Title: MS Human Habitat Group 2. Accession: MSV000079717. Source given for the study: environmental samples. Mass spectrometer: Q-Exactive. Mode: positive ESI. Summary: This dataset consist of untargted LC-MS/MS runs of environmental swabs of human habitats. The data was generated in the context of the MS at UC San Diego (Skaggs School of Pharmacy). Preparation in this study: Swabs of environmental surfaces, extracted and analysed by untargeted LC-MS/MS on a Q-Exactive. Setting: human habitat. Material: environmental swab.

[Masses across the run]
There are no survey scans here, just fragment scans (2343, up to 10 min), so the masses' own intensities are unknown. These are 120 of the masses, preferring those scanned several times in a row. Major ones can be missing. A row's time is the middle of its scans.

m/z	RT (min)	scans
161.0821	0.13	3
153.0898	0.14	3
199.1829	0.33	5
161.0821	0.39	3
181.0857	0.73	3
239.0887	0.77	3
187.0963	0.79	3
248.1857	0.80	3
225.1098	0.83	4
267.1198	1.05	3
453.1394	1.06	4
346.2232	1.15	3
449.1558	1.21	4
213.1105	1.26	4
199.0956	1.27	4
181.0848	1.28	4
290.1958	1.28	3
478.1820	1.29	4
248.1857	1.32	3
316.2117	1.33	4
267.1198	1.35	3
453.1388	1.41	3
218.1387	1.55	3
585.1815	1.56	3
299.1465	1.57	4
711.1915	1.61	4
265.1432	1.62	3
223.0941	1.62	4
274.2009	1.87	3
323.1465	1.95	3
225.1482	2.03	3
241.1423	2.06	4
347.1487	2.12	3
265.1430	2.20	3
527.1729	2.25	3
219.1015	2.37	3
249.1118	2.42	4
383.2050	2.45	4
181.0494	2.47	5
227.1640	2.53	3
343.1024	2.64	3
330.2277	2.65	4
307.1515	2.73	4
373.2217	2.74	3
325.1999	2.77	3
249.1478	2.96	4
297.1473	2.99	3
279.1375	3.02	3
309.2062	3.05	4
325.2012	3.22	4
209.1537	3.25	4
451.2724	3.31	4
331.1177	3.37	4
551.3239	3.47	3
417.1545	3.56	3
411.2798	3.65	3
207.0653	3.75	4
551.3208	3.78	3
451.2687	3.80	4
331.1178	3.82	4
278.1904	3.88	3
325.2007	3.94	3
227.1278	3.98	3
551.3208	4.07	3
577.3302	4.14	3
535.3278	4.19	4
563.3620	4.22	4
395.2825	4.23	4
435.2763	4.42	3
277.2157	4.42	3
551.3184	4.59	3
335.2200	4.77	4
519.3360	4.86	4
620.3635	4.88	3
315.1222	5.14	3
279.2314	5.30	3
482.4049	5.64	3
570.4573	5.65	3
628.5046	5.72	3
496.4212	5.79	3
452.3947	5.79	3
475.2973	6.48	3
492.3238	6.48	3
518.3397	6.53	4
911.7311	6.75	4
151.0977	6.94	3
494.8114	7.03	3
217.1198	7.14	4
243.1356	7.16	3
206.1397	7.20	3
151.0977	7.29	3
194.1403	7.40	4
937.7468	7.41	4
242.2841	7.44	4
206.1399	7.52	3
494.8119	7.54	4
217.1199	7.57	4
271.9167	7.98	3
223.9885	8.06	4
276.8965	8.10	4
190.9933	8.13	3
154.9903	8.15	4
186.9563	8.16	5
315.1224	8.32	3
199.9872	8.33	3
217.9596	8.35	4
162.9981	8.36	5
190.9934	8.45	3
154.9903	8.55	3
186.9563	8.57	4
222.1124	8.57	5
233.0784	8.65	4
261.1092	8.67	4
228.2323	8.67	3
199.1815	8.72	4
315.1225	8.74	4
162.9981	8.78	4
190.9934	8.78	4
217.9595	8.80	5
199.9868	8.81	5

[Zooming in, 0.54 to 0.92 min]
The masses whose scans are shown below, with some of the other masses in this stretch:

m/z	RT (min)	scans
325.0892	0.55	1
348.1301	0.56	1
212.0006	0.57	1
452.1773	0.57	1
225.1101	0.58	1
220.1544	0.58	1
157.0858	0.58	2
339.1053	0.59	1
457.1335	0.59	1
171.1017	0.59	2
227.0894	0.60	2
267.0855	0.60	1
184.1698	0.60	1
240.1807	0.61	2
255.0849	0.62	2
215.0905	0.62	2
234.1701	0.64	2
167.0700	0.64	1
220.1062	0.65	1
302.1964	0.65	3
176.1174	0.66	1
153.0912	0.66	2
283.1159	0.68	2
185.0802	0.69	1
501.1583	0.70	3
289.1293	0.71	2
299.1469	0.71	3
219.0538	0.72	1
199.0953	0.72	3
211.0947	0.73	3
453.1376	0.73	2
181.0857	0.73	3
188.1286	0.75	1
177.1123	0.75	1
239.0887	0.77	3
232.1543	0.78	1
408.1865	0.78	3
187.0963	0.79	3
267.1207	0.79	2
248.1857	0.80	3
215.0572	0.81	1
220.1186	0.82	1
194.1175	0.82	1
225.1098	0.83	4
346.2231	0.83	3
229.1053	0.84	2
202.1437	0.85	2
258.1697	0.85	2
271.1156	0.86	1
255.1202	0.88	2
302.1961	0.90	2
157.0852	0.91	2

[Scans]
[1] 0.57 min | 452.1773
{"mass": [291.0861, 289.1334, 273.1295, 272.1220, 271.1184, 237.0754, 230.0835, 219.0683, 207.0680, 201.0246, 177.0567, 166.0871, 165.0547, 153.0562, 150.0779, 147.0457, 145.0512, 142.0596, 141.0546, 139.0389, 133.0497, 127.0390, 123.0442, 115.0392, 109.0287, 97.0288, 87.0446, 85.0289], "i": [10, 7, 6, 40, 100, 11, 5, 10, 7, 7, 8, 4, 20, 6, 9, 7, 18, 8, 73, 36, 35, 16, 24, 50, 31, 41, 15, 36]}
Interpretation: [M+NH4]+ of C18H26O12; a weak lead is COc1cc(OC2OC(COC3OCC(O)(CO)C3O)C(O)C(O)C2O)ccc1O or something close to it.
Annotated peaks: 85.0289 C4H5O2+ | 87.0446 C4H7O2+ | 97.0288 C5H5O2+ | 109.0287 C6H5O2+ | 115.0392 C5H7O3+ | 123.0442 C7H7O2+ | 127.0390 C6H7O3+ | 133.0497 C5H9O4+ | 139.0389 C7H7O3+ | 141.0546 C7H9O3+ | 165.0547 C9H9O3+ | 237.0754 C12H13O5+ | 271.1184 C13H19O6+ loss of C5H11NO6 | 291.0861 C15H15O6+

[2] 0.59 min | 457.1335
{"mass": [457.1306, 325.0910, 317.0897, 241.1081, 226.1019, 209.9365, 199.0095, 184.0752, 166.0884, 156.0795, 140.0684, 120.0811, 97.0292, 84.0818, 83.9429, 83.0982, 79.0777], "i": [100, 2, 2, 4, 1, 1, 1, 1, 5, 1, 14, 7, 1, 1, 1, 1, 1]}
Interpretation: Elutes with scan 1, and together they fit one molecule, C18H26O12, as [M+NH4]+ there and [M+Na]+ here. Going by this scan only: Mass differences fit C5H8O4 to 325.0910. Fragments with one fitting formula: 120.0811 C8H10N+. Often a marker: 120.0811 (phenylalanine immonium); isomers are possible. No confident formula. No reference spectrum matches.

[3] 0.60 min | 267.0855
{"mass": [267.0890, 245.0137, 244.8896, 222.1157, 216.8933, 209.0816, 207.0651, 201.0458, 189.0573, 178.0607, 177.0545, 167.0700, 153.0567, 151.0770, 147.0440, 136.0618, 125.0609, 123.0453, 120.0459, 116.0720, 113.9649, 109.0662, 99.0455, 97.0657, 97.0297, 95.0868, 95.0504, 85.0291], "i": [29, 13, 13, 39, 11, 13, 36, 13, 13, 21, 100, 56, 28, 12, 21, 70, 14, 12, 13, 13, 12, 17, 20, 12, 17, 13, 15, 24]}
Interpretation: Best ion formula, uncertain: C13H15O6+. This scan alone may not settle the call.

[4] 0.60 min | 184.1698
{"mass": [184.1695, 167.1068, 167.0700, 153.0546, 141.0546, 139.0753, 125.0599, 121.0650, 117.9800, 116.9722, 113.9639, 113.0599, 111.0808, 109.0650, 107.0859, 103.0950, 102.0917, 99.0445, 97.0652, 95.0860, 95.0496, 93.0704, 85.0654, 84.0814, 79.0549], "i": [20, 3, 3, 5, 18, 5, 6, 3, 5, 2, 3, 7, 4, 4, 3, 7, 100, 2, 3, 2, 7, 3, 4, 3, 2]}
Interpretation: Ion C11H22NO+, likely [M+H]+ of C11H21NO; structure open.
Annotated peaks: 85.0654 C5H9O+ loss of C6H13N | 95.0496 C6H7O+ | 102.0917 C5H12NO+ loss of C6H10 | 184.1695 C11H22NO+ (precursor)

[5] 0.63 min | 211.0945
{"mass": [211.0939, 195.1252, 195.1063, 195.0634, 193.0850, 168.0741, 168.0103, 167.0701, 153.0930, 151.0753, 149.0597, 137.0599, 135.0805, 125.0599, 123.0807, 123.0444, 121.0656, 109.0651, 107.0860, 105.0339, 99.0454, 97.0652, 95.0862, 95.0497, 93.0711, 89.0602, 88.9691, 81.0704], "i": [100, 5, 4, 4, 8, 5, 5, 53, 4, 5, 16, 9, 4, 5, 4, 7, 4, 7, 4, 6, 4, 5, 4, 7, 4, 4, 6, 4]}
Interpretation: Best ion formula, uncertain: C9H16NaO4+. This spectrum alone may not be enough to confirm it.

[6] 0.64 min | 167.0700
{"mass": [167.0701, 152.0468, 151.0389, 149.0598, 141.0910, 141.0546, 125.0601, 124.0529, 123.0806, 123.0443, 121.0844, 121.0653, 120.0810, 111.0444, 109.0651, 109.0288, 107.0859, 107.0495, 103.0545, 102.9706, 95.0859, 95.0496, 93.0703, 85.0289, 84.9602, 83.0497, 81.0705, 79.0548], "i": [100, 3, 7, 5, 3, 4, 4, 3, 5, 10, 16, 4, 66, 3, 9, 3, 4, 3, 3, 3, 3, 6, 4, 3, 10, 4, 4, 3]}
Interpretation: Fragments with one fitting formula: 141.0546 C7H9O3+, 125.0601 C7H9O2+, 123.0443 C7H7O2+, 121.0653 C8H9O+, 109.0651 C7H9O+, 107.0859 C8H11+, 107.0495 C7H7O+, 95.0496 C6H7O+, 93.0703 C7H9+, 83.0497 C5H7O+, 79.0548 C6H7+. No confident formula. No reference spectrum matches.

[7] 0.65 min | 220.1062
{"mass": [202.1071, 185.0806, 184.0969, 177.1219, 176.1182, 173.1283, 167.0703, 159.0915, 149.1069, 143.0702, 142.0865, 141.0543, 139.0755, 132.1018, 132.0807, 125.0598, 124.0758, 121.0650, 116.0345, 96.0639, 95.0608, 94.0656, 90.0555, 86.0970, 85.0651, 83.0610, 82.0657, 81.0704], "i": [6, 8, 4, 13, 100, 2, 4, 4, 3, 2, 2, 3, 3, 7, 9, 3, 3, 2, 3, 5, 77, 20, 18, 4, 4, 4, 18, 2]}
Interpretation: Fragments with one fitting formula: 132.0807 C9H10N+, 95.0608 C5H7N2+, 94.0656 C6H8N+, 90.0555 C3H8NO2+, 82.0657 C5H8N+. No confident formula. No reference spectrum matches.

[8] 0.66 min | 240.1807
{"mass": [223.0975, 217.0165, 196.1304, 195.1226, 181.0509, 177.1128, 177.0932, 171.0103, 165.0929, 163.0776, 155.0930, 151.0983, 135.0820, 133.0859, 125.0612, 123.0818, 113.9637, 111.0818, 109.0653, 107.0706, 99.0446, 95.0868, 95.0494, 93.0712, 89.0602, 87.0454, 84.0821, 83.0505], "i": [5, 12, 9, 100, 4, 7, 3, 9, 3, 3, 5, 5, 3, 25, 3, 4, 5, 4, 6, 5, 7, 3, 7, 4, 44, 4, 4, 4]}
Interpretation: [M+NH4]+ of C10H22O5; best candidate, uncertain: 3,6,9,12-Tetraoxatetradecan-1-ol, CCOCCOCCOCCOCCO.
Annotated peaks: 89.0602 C4H9O2+ | 95.0494 C6H7O+ | 99.0446 C5H7O2+ | 107.0706 C4H11O3+ loss of C6H15NO2 | 109.0653 C7H9O+ | 177.1128 C8H17O4+ | 195.1226 C8H19O5+ loss of C2H7N
Structure candidates for C10H22O5 [M+NH4]+, most likely first: 3,6,9,12-Tetraoxatetradecan-1-ol, CCOCCOCCOCCOCCO: 0.69 | other: 0.31

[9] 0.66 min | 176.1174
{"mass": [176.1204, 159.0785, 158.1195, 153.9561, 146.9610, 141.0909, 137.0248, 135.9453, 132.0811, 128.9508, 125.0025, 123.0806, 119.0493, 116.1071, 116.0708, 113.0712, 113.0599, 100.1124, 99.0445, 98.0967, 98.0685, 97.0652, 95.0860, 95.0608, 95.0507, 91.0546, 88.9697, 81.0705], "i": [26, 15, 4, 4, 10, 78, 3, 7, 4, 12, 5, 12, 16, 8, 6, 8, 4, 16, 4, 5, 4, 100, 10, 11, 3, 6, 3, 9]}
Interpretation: Best ion formula, uncertain: C10H14N3+. This scan alone may not settle the call. Much of the strong signal is not assigned to this ion.

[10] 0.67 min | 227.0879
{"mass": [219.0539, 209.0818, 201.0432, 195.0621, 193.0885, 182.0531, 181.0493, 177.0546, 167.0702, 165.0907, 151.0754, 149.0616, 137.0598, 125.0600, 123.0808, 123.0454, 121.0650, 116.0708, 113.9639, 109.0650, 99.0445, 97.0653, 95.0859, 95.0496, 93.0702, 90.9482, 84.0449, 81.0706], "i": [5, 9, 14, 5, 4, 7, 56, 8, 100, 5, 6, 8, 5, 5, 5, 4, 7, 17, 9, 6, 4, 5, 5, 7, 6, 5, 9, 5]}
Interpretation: Best ion formula, uncertain: C9H16NaO5+. This ion alone may not settle the call.
Annotated peaks: 81.0706 C6H9+ loss of C3H7NaO5 | 93.0702 C7H9+ | 95.0496 C6H7O+ | 95.0859 C7H11+ loss of C2H5NaO5 | 97.0653 C6H9O+ loss of C3H7NaO4 | 99.0445 C5H7O2+ loss of C4H9NaO3 | 109.0650 C7H9O+ | 121.0650 C8H9O+ | 125.0600 C7H9O2+ | 137.0598 C8H9O2+ | 151.0754 C9H11O2+ | 167.0702 C9H11O3+ | 195.0621 C8H12NaO4+ loss of CH4O

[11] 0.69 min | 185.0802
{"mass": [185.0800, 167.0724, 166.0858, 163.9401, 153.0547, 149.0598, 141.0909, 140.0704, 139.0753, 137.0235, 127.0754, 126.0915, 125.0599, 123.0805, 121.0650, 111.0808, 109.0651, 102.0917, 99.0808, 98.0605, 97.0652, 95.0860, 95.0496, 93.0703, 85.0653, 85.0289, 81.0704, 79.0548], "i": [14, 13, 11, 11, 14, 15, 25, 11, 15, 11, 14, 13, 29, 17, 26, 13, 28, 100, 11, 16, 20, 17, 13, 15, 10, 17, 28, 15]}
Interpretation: Ion C9H13O4+, likely [M+H]+ of C9H12O4; structure open.
Annotated peaks: 79.0548 C6H7+ loss of C3H6O4 | 81.0704 C6H9+ loss of C3H4O4 | 85.0289 C4H5O2+ loss of C5H8O2 | 85.0653 C5H9O+ loss of C4H4O3 | 93.0703 C7H9+ loss of C2H4O4 | 95.0496 C6H7O+ loss of C3H6O3 | 95.0860 C7H11+ loss of C2H2O4 | 97.0652 C6H9O+ loss of C3H4O3 | 99.0808 C6H11O+ loss of C3H2O3 | 109.0651 C7H9O+ loss of C2H4O3 | 111.0808 C7H11O+ loss of C2H2O3 | 121.0650 C8H9O+ loss of CH2O2 + H2O | 125.0599 C7H9O2+ loss of C2H4O2 | 127.0754 C7H11O2+ loss of C2H2O2 | 137.0235 C7H5O3+ | 139.0753 C8H11O2+ loss of CH2O2 | 141.0909 C8H13O2+ loss of CO2 | 149.0598 C9H9O2+ loss of 2 H2O | 153.0547 C8H9O3+ loss of CH4O | 185.0800 C9H13O4+ (precursor)
Structure candidates for C9H12O4 [M+H]+, most likely first: Vanylglycol, COc1cc(C(O)CO)ccc1O: 0.16 | other: 0.84

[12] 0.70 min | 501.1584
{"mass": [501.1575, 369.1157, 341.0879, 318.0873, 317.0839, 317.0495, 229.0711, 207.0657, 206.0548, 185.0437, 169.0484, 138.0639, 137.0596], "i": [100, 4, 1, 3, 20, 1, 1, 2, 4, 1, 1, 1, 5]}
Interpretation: [M+Na]+ of C20H30O13; a weak lead is COc1cc(OC)c(OC2OC(COC3OCC(O)(CO)C3O)C(O)C(O)C2O)c(OC)c1 or something close to it. Class: Organooxygen compounds.
Annotated peaks: 137.0596 C8H9O2+ | 206.0548 C9H11NaO4+• | 207.0657 C11H11O4+ | 317.0495 C12H13O10+ loss of C8H17NaO3 | 317.0839 C11H18NaO9+ loss of C9H12O4 | 369.1157 C15H22NaO9+ loss of C5H8O4 | 501.1575 C20H30NaO13+ (precursor)

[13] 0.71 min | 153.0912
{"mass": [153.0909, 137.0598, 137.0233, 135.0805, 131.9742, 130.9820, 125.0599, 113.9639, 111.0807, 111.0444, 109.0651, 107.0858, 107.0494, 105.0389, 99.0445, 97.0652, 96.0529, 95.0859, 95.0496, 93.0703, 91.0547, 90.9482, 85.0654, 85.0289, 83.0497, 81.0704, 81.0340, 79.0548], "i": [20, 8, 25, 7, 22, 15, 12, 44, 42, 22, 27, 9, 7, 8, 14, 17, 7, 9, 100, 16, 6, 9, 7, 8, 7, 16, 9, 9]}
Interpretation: Ion C9H13O2+, likely [M+H]+ of C9H12O2; structure open.
Annotated peaks: 79.0548 C6H7+ loss of C3H6O2 | 81.0340 C5H5O+ loss of C4H8O | 81.0704 C6H9+ loss of C3H4O2 | 83.0497 C5H7O+ loss of C4H6O | 85.0289 C4H5O2+ loss of C5H8 | 85.0654 C5H9O+ loss of C4H4O | 91.0547 C7H7+ loss of C2H6O2 | 93.0703 C7H9+ loss of C2H4O2 | 95.0496 C6H7O+ loss of C3H6O | 95.0859 C7H11+ loss of C2H2O2 | 97.0652 C6H9O+ loss of C3H4O | 99.0445 C5H7O2+ loss of C4H6 | 107.0494 C7H7O+ loss of C2H6O | 107.0858 C8H11+ loss of CH2O2 | 109.0651 C7H9O+ loss of C2H4O | 111.0444 C6H7O2+ loss of C3H6 | 111.0807 C7H11O+ loss of C2H2O | 125.0599 C7H9O2+ loss of C2H4 | 137.0598 C8H9O2+ loss of CH4 | 153.0909 C9H13O2+ (precursor)

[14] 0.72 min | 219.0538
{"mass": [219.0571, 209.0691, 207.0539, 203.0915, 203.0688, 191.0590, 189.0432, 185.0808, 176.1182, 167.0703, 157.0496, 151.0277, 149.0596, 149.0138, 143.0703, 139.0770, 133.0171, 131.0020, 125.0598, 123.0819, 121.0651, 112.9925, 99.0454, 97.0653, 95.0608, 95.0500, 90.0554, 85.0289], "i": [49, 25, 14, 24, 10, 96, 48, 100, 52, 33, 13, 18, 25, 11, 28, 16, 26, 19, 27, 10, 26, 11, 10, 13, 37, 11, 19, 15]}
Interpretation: Mass differences fit CO to 191.0590, CH2O to 189.0432. Fragments with one fitting formula: 143.0703 C7H11O3+, 125.0598 C7H9O2+, 97.0653 C6H9O+, 95.0608 C5H7N2+, 90.0554 C3H8NO2+, 85.0289 C4H5O2+. No confident formula. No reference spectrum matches.

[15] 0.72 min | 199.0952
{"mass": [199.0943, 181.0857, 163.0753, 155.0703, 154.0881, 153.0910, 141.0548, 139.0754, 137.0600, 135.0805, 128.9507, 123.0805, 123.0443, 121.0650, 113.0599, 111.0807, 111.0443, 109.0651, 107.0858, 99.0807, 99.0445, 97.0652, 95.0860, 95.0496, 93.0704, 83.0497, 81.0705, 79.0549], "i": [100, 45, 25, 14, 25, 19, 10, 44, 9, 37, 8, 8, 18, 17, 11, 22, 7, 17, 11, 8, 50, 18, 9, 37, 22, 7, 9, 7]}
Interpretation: Mass differences fit H2O to 181.0857, 2 H2O to 163.0753, CH2O2 to 153.0910, C2H4O2 to 139.0754. Fragments with one fitting formula: 155.0703 C8H11O3+, 141.0548 C7H9O3+, 137.0600 C8H9O2+, 123.0443 C7H7O2+, 121.0650 C8H9O+, 113.0599 C6H9O2+, 111.0807 C7H11O+, 111.0443 C6H7O2+, 109.0651 C7H9O+, 107.0858 C8H11+, 99.0807 C6H11O+, 99.0445 C5H7O2+, 97.0652 C6H9O+, 95.0860 C7H11+, 95.0496 C6H7O+, 93.0704 C7H9+, 83.0497 C5H7O+, 81.0705 C6H9+. No confident formula. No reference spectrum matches.

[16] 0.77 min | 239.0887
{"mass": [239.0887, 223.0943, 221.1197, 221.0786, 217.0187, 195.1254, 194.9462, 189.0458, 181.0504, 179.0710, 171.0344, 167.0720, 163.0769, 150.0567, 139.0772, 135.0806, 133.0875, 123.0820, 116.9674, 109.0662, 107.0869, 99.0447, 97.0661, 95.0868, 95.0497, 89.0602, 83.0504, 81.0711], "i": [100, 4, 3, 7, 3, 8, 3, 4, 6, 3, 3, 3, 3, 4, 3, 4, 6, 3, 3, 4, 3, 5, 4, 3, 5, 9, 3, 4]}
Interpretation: The ion is C10H16NaO5+. This ion alone may not settle the call.

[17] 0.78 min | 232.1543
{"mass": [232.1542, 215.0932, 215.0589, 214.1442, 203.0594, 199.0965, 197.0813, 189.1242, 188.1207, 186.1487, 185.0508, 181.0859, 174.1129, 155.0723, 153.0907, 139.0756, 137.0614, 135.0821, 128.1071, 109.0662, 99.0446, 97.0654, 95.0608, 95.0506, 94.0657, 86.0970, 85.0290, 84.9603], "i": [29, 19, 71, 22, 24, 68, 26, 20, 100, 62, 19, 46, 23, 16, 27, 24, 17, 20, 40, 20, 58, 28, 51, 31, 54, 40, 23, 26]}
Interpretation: Best ion formula, uncertain: C11H22NO4+.

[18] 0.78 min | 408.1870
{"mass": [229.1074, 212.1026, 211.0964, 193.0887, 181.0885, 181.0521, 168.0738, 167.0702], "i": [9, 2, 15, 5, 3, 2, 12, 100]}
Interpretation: [M+NH4]+ of C17H26O10; a weak lead is COc1cc(CC(O)CO)cc(OC)c1OC1OC(CO)C(O)C(O)C1O or something close to it.
Annotated peaks: 167.0702 C9H11O3+ | 211.0964 C11H15O4+ loss of C6H15NO6 | 229.1074 C11H17O5+ loss of C6H13NO5

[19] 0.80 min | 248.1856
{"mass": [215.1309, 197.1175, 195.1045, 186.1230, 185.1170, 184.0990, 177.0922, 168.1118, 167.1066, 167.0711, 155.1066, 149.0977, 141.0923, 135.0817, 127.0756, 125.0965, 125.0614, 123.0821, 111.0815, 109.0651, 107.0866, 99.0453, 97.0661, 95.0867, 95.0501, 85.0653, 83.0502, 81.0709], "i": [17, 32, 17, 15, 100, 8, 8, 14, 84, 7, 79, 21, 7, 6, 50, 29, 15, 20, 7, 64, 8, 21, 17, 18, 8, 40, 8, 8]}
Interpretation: Ion C12H26NO4+, likely [M+NH4]+ of C12H22O4; structure open.
Annotated peaks: 85.0653 C5H9O+ loss of C7H17NO3 | 95.0501 C6H7O+ | 109.0651 C7H9O+ | 127.0756 C7H11O2+ | 155.1066 C9H15O2+ | 167.1066 C10H15O2+ | 185.1170 C10H17O3+

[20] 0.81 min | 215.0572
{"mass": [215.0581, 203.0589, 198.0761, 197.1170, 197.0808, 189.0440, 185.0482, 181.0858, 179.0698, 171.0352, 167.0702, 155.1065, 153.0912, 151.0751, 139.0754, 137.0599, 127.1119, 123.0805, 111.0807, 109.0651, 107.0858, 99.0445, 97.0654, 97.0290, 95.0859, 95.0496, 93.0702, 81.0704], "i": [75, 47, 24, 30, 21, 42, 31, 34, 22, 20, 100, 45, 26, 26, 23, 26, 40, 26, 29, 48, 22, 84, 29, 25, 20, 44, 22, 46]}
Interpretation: Fragments with one fitting formula: 139.0754 C8H11O2+, 137.0599 C8H9O2+, 111.0807 C7H11O+, 109.0651 C7H9O+, 107.0858 C8H11+, 99.0445 C5H7O2+, 97.0654 C6H9O+, 95.0859 C7H11+, 95.0496 C6H7O+, 93.0702 C7H9+, 81.0704 C6H9+. No confident formula. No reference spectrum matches.

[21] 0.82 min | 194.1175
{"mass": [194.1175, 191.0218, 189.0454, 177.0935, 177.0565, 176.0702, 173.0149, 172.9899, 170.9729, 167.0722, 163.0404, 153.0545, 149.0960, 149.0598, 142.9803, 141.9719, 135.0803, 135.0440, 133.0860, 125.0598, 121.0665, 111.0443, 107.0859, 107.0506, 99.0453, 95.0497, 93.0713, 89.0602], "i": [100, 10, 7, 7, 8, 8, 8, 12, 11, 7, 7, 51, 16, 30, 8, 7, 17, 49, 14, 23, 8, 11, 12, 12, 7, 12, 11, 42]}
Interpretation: The ion is C11H16NO2+.

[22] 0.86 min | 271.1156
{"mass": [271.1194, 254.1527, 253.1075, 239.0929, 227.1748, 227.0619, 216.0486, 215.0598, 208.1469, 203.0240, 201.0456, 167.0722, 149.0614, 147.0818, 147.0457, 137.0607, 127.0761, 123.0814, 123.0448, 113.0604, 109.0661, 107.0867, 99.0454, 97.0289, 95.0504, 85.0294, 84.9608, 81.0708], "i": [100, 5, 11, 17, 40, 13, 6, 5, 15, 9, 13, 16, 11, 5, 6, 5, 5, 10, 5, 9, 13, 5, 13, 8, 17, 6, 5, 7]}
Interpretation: No confident formula. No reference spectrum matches.

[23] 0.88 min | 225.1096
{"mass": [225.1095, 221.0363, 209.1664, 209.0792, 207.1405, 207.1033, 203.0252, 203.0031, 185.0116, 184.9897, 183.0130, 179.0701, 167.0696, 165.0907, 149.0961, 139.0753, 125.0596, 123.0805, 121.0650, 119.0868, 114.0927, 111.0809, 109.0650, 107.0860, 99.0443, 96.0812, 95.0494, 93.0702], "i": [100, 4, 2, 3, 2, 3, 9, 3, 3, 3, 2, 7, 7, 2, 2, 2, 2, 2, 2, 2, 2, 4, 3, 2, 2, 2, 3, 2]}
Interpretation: Ion C10H18NaO4+, likely [M+Na]+ of C10H18O4; structure open.

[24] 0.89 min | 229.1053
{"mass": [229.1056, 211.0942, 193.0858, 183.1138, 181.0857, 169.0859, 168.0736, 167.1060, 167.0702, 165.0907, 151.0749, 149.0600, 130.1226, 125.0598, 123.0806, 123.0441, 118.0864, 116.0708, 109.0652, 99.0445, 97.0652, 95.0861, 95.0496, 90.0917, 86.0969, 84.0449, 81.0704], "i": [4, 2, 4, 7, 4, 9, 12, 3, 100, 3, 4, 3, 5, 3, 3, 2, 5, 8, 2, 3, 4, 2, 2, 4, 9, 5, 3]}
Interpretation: Ion C11H17O5+, likely [M+H]+ of C11H16O5; structure open.
Annotated peaks: 167.0702 C9H11O3+ loss of C2H6O2 | 169.0859 C9H13O3+ loss of C2H4O2 | 193.0858 C11H13O3+ loss of 2 H2O | 229.1056 C11H17O5+ (precursor)

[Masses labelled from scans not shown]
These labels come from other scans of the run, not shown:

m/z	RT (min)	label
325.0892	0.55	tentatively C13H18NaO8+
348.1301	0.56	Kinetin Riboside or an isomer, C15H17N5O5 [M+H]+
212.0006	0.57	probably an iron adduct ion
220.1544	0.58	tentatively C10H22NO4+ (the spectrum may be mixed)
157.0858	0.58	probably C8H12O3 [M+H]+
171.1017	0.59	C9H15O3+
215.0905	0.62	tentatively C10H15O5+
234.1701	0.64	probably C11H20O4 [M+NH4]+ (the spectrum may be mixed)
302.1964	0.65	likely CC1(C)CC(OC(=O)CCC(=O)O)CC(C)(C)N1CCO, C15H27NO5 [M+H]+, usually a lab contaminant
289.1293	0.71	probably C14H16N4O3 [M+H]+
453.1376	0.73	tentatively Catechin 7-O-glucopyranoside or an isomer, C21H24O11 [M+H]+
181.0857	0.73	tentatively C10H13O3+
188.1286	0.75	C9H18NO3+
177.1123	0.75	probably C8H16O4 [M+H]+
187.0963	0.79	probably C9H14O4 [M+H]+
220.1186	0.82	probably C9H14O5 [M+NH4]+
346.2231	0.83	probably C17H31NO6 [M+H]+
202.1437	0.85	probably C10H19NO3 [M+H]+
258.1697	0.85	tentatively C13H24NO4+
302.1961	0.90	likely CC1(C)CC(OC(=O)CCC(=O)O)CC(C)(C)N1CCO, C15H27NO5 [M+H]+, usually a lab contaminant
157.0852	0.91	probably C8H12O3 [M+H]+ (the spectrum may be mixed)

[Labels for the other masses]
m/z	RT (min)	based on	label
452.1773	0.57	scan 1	tentatively COc1cc(OC2OC(COC3OCC(O)(CO)C3O)C(O)C(O)C2O)ccc1O or an isomer, C18H26O12 [M+NH4]+
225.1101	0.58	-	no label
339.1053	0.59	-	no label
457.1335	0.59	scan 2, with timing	probably [M+Na]+ of the molecule that gives 452.1773 (C18H26O12)
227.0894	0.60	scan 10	tentatively C9H16NaO5+
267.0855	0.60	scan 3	tentatively C13H15O6+
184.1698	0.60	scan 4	probably C11H21NO [M+H]+
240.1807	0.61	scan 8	tentatively 3,6,9,12-Tetraoxatetradecan-1-ol, C10H22O5 [M+NH4]+, usually a lab contaminant
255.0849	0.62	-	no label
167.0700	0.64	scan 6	no label
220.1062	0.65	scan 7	no label
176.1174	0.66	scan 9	tentatively C10H14N3+ (the spectrum may be mixed)
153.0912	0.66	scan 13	probably C9H12O2 [M+H]+
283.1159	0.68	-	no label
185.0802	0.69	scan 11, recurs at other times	probably C9H12O4 [M+H]+ (perhaps background, or a peak's tail)
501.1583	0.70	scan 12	tentatively COc1cc(OC)c(OC2OC(COC3OCC(O)(CO)C3O)C(O)C(O)C2O)c(OC)c1 or an isomer, C20H30O13 [M+Na]+
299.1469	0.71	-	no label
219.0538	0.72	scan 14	no label
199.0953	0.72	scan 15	no label
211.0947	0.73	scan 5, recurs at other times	tentatively C9H16NaO4+ (perhaps background, or a peak's tail)
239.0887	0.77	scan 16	probably C10H16NaO5+
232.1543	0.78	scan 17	tentatively C11H22NO4+
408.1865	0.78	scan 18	tentatively COc1cc(CC(O)CO)cc(OC)c1OC1OC(CO)C(O)C(O)C1O or an isomer, C17H26O10 [M+NH4]+
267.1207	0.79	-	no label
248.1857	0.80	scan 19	probably C12H22O4 [M+NH4]+
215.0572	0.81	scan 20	no label
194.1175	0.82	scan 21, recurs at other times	probably C11H16NO2+ (perhaps background, or a peak's tail)
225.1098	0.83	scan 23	probably C10H18O4 [M+Na]+
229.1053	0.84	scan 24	probably C11H16O5 [M+H]+
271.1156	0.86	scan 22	no label
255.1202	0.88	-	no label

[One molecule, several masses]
- At 0.57 min, 2 masses probably come from one molecule, tentatively COc1cc(OC2OC(COC3OCC(O)(CO)C3O)C(O)C(O)C2O)ccc1O or an isomer (C18H26O12): 452.1773 [M+NH4]+ and 457.1335 [M+Na]+.